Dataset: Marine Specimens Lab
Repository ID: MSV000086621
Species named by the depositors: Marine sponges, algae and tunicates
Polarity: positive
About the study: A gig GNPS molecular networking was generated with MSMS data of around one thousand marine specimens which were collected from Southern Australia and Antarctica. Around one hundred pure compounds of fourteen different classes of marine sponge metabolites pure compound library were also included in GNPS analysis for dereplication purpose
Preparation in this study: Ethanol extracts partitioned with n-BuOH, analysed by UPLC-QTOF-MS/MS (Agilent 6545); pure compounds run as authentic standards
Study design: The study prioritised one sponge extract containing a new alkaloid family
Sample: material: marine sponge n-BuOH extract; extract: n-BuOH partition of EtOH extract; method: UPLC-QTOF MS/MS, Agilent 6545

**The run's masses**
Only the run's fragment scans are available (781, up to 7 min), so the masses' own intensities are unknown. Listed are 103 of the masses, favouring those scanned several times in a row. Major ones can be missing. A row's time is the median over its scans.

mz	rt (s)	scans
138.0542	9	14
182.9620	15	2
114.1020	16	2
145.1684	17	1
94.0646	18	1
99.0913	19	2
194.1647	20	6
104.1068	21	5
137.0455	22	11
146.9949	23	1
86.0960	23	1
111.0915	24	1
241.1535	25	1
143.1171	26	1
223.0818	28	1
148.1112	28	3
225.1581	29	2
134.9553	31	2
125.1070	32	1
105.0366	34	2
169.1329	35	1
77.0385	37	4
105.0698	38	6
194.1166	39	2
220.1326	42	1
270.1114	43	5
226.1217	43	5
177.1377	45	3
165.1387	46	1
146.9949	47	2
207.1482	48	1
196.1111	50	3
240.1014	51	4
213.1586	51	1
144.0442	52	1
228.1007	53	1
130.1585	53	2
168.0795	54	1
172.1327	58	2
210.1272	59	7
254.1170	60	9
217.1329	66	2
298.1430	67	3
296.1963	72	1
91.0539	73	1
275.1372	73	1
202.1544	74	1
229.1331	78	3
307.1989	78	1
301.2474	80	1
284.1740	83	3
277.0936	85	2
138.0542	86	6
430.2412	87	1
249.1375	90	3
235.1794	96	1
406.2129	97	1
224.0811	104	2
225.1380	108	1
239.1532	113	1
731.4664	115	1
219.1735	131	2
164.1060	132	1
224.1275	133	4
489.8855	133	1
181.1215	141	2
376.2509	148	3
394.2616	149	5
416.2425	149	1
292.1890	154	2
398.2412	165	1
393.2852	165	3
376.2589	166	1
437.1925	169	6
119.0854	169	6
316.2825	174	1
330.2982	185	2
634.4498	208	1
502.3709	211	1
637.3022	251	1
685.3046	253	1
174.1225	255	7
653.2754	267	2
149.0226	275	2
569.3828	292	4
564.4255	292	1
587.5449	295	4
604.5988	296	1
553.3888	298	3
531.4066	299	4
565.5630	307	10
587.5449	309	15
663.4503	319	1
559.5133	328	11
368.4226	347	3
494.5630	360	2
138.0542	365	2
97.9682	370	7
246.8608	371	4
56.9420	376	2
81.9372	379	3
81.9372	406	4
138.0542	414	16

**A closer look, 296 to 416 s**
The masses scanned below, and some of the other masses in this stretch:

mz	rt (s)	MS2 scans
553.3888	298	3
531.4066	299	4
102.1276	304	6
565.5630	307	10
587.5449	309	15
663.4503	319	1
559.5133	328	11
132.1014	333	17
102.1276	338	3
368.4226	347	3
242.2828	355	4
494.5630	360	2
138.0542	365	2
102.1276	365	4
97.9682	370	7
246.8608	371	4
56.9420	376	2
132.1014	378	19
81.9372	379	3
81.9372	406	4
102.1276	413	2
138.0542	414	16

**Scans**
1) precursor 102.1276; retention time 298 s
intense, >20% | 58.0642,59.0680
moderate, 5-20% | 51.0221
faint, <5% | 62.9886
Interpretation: Likely Triethylamine, CCN(CC)CC (C6H15N, [M+H]+). Class: Organonitrogen compounds.
Chance of each structure for C6H15N [M+H]+:
  Triethylamine, CCN(CC)CC 76%
  not listed 24%
Peaks:
  58.0642 C3H8N+ (C3H8 lost)

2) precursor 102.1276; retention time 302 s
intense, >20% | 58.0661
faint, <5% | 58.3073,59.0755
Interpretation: C6H16N+; most likely C6H15N as [M+H]+. No structure assigned. Class: Organonitrogen compounds. This scan alone may not settle the call.
Chance of each structure for C6H15N [M+H]+:
  Triethylamine, CCN(CC)CC 31%
  1,3-Dimethylbutylamine, CC(C)CC(C)N 7%
  4-methylpentan-1-amine, CC(C)CCCN 6%
  not listed 56%
Peaks:
  58.0661 C3H8N+ (C3H8 lost)

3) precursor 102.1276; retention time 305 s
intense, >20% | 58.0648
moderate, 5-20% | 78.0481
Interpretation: Likely Triethylamine, CCN(CC)CC (C6H15N, [M+H]+). Class: Organonitrogen compounds. This scan alone may not settle the call.
Chance of each structure for C6H15N [M+H]+:
  Triethylamine, CCN(CC)CC 76%
  not listed 24%
Peaks:
  58.0648 C3H8N+ (C3H8 lost)

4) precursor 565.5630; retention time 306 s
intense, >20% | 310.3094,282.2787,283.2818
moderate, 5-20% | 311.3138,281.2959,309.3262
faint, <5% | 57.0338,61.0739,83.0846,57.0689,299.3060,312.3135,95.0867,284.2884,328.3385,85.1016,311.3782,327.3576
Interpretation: Likely N-[2-(hexadecanoylamino)ethyl]octadecanamide, CCCCCCCCCCCCCCCCCC(=O)NCCNC(=O)CCCCCCCCCCCCCCC or a close isomer (C36H72N2O2, [M+H]+).
Peaks:
  310.3094 C20H40NO+
  309.3262 C20H41N2+
  282.2787 C18H36NO+
  281.2959 C18H37N2+

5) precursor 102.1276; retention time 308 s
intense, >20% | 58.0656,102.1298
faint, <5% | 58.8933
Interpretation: C6H16N+; most likely C6H15N as [M+H]+. No structure assigned. This scan alone may not settle the call.
Chance of each structure for C6H15N [M+H]+:
  Triethylamine, CCN(CC)CC 27%
  Dipropylamine, CCCNCCC 11%
  hexylamine, CCCCCCN 6%
  not listed 56%
Peaks:
  58.0656 C3H8N+ (C3H8 lost)

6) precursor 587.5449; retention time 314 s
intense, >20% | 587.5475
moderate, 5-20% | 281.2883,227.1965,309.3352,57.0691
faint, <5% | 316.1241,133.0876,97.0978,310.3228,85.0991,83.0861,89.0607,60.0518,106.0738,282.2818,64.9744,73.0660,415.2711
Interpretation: Elutes with scan 4, and together they fit one molecule, C36H72N2O2, as [M+H]+ there and [M+Na]+ here. So this ion is probably C36H72N2NaO2+.

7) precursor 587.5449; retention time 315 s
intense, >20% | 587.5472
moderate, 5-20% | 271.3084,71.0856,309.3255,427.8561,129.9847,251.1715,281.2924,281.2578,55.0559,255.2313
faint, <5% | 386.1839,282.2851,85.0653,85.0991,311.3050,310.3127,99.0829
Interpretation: Elutes with scan 4, and the two masses fit one molecule, C36H72N2O2, as [M+H]+ there and [M+Na]+ here. [M+Na]+ of C36H72N2O2; a weak lead is N-[2-(hexadecanoylamino)ethyl]octadecanamide, CCCCCCCCCCCCCCCCCC(=O)NCCNC(=O)CCCCCCCCCCCCCCC or something close to it. This ion alone may not settle the call.
Peaks:
  587.5472 C36H72N2NaO2+ (precursor)
  311.3050 C19H39N2O+
  310.3127 C20H40NO+
  309.3255 C20H41N2+
  281.2924 C18H37N2+
  271.3084 C17H39N2+
  255.2313 C16H31O2+
  251.1715 C12H24N2NaO2+
  85.0653 C5H9O+
  71.0856 C5H11+

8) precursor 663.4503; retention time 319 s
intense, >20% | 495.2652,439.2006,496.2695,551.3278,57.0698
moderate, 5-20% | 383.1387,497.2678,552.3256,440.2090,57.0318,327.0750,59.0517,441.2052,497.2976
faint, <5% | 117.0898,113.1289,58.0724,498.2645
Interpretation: Likely Tris(2,4-di-tert-butylphenyl)phosphate, CC(C)(C)c1ccc(OP(=O)(Oc2ccc(C(C)(C)C)cc2C(C)(C)C)Oc2ccc(C(C)(C)C)cc2C(C)(C)C)c(C(C)(C)C)c1 (C42H63O4P, [M+H]+). Class: Organic phosphoric acids and derivatives.
Chance of each structure for C42H63O4P [M+H]+:
  Tris(2,4-di-tert-butylphenyl)phosphate, CC(C)(C)c1ccc(OP(=O)(Oc2ccc(C(C)(C)C)cc2C(C)(C)C)Oc2ccc(C(C)(C)C)cc2C(C)(C)C)c(C(C)(C)C)c1 81%
  not listed 19%
Peaks:
  551.3278 C34H48O4P+
  495.2652 C30H40O4P+
  439.2006 C26H32O4P+
  383.1387 C22H24O4P+
  327.0750 C18H16O4P+
  57.0698 C4H9+ (piece *C(C)(C)C)

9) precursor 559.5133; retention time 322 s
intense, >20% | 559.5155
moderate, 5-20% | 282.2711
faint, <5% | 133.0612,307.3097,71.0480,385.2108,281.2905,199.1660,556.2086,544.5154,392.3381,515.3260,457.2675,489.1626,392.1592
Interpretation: Ion formula C34H68N2NaO2+; adduct and structure open. This ion alone may not settle the call.

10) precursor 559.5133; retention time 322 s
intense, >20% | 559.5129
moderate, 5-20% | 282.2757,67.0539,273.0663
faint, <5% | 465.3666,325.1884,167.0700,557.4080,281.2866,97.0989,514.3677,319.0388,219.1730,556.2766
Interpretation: Ion formula C34H68N2NaO2+; adduct and structure open. This ion alone may not settle the call.

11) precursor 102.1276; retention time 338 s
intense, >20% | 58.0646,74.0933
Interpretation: Likely Triethylamine, CCN(CC)CC (C6H15N, [M+H]+). Class: Organonitrogen compounds.
Chance of each structure for C6H15N [M+H]+:
  Triethylamine, CCN(CC)CC 81%
  not listed 19%
Peaks:
  58.0646 C3H8N+ (C3H8 lost)

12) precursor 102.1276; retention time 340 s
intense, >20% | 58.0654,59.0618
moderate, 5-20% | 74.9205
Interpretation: C6H16N+; most likely C6H15N as [M+H]+. No structure assigned. Class: Organonitrogen compounds.
Chance of each structure for C6H15N [M+H]+:
  Triethylamine, CCN(CC)CC 30%
  1,3-Dimethylbutylamine, CC(C)CC(C)N 12%
  Dipropylamine, CCCNCCC 11%
  not listed 47%
Peaks:
  58.0654 C3H8N+ (C3H8 lost)

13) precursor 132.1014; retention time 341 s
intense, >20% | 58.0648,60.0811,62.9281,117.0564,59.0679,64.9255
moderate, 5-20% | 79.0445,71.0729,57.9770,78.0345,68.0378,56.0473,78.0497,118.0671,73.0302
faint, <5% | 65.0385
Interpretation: Ion formula C6H14NO2+; adduct and structure open. This scan alone may not settle the call. Much of the strong signal is not assigned to this ion.

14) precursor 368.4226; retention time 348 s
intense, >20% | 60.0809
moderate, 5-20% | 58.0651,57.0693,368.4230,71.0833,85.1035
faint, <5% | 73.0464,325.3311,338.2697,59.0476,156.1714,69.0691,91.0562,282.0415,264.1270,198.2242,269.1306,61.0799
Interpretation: [M]+ of C25H54N; a weak lead is docosyl(trimethyl)azanium, CCCCCCCCCCCCCCCCCCCCCC[N+](C)(C)C or something close to it. Class: Organonitrogen compounds. This scan alone may not settle the call.
Peaks:
  368.4230 C25H54N+ (precursor)
  60.0809 C3H10N+
  58.0651 C3H8N+
  57.0693 C4H9+

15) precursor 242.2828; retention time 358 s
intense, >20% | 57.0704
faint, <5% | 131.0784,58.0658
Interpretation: Ion formula C16H36N+; adduct and structure open. Class: Organonitrogen compounds. This scan alone may not settle the call.
Peaks:
  57.0704 C4H9+

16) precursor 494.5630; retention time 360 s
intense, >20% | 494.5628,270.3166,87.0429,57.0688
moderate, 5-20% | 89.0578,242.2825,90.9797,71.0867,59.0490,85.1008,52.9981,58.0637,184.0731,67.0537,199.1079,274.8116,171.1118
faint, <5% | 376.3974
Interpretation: Best ion formula, uncertain: C34H72N+.

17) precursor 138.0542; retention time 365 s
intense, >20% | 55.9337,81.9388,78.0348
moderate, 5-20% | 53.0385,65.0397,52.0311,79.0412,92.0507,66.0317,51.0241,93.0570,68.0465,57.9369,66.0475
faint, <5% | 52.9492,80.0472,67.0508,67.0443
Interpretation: Ion formula C7H8NO2+; adduct and structure open. Much of the strong signal is not assigned to this ion.

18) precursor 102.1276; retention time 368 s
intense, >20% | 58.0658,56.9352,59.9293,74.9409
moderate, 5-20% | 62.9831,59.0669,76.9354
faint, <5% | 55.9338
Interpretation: C6H16N+; most likely C6H15N as [M+H]+. No structure assigned. Much of the strong signal is not assigned to this ion.

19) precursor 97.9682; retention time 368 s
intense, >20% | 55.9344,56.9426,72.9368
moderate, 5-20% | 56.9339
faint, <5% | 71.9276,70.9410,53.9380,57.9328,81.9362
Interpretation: Reads as inorganic or metal-containing ion.

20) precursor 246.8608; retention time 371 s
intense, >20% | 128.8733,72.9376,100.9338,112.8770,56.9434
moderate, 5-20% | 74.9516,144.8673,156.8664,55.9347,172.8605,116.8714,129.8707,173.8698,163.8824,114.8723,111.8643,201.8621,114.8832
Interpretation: Reads as inorganic or metal-containing ion.

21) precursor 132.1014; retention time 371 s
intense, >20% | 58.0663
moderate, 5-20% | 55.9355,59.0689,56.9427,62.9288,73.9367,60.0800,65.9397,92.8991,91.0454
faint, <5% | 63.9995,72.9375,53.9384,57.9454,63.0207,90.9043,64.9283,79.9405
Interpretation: C6H14NO2+; most likely C6H13NO2 as [M+H]+. No structure assigned. Class: Carboxylic acids and derivatives.
Peaks:
  60.0800 C3H10N+ (C3H4O2 lost)
  58.0663 C3H8N+ (C3H6O2 lost)

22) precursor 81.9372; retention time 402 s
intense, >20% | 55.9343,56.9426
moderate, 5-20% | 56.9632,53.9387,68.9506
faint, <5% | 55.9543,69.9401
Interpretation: Reads as inorganic or metal-containing ion.

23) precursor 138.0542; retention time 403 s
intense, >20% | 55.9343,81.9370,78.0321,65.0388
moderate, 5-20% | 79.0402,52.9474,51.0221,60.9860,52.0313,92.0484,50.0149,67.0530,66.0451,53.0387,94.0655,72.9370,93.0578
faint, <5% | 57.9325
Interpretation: Ion formula C7H8NO2+; adduct and structure open. Much of the strong signal is not assigned to this ion.

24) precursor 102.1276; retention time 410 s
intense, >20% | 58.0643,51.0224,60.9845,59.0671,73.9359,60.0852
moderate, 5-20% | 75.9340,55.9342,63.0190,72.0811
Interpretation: C6H16N+; most likely C6H15N as [M+H]+. No structure assigned. Much of the strong signal is not assigned to this ion.

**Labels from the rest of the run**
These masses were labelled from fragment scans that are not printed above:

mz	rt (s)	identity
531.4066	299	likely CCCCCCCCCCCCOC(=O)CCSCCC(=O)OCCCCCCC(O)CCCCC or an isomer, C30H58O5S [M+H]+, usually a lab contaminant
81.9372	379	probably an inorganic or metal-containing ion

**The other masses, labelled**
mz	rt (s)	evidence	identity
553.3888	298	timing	probably [M+Na]+ of the molecule that gives 531.4066 (likely CCCCCCCCCCCCOC(=O)CCSCCC(=O)OCCCCCCC(O)CCCCC or an isomer), usually a lab contaminant
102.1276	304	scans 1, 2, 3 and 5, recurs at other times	likely Triethylamine, C6H15N [M+H]+, usually a lab contaminant (perhaps background, or a peak's tail)
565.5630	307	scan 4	likely N-[2-(hexadecanoylamino)ethyl]octadecanamide or an isomer, C36H72N2O2 [M+H]+, usually a lab contaminant
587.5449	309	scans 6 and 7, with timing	probably [M+Na]+ of the molecule that gives 565.5630 (likely N-[2-(hexadecanoylamino)ethyl]octadecanamide or an isomer), usually a lab contaminant
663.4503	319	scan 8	likely Tris(2,4-di-tert-butylphenyl)phosphate, C42H63O4P [M+H]+, usually a lab contaminant
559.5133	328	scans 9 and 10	probably C34H68N2NaO2+
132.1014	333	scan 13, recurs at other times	probably C6H14NO2+ (the spectrum may be mixed) (perhaps background, or a peak's tail)
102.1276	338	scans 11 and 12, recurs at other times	likely Triethylamine, C6H15N [M+H]+, usually a lab contaminant (perhaps background, or a peak's tail)
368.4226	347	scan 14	tentatively docosyl(trimethyl)azanium or an isomer, C25H54N [M]+, usually a lab contaminant
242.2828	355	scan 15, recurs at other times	probably C16H36N+ (perhaps background, or a peak's tail)
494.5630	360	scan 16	tentatively C34H72N+
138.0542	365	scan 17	probably C7H8NO2+ (the spectrum may be mixed)
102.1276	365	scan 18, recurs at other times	probably C6H15N [M+H]+ (the spectrum may be mixed) (perhaps background, or a peak's tail)
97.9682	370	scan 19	probably an inorganic or metal-containing ion
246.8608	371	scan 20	probably an inorganic or metal-containing ion
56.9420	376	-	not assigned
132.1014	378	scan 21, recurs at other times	probably C6H13NO2 [M+H]+ (perhaps background, or a peak's tail)
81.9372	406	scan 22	probably an inorganic or metal-containing ion
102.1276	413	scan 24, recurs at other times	probably C6H15N [M+H]+ (the spectrum may be mixed) (perhaps background, or a peak's tail)
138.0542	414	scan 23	probably C7H8NO2+ (the spectrum may be mixed)

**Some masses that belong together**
- At 299 s, 2 masses probably come from one molecule, likely CCCCCCCCCCCCOC(=O)CCSCCC(=O)OCCCCCCC(O)CCCCC or an isomer (C30H58O5S), usually a lab contaminant: 531.4066 [M+H]+ and 553.3888 [M+Na]+.
- At 307 s, 2 masses probably come from one molecule, likely N-[2-(hexadecanoylamino)ethyl]octadecanamide or an isomer (C36H72N2O2), usually a lab contaminant: 565.5630 [M+H]+ and 587.5449 [M+Na]+.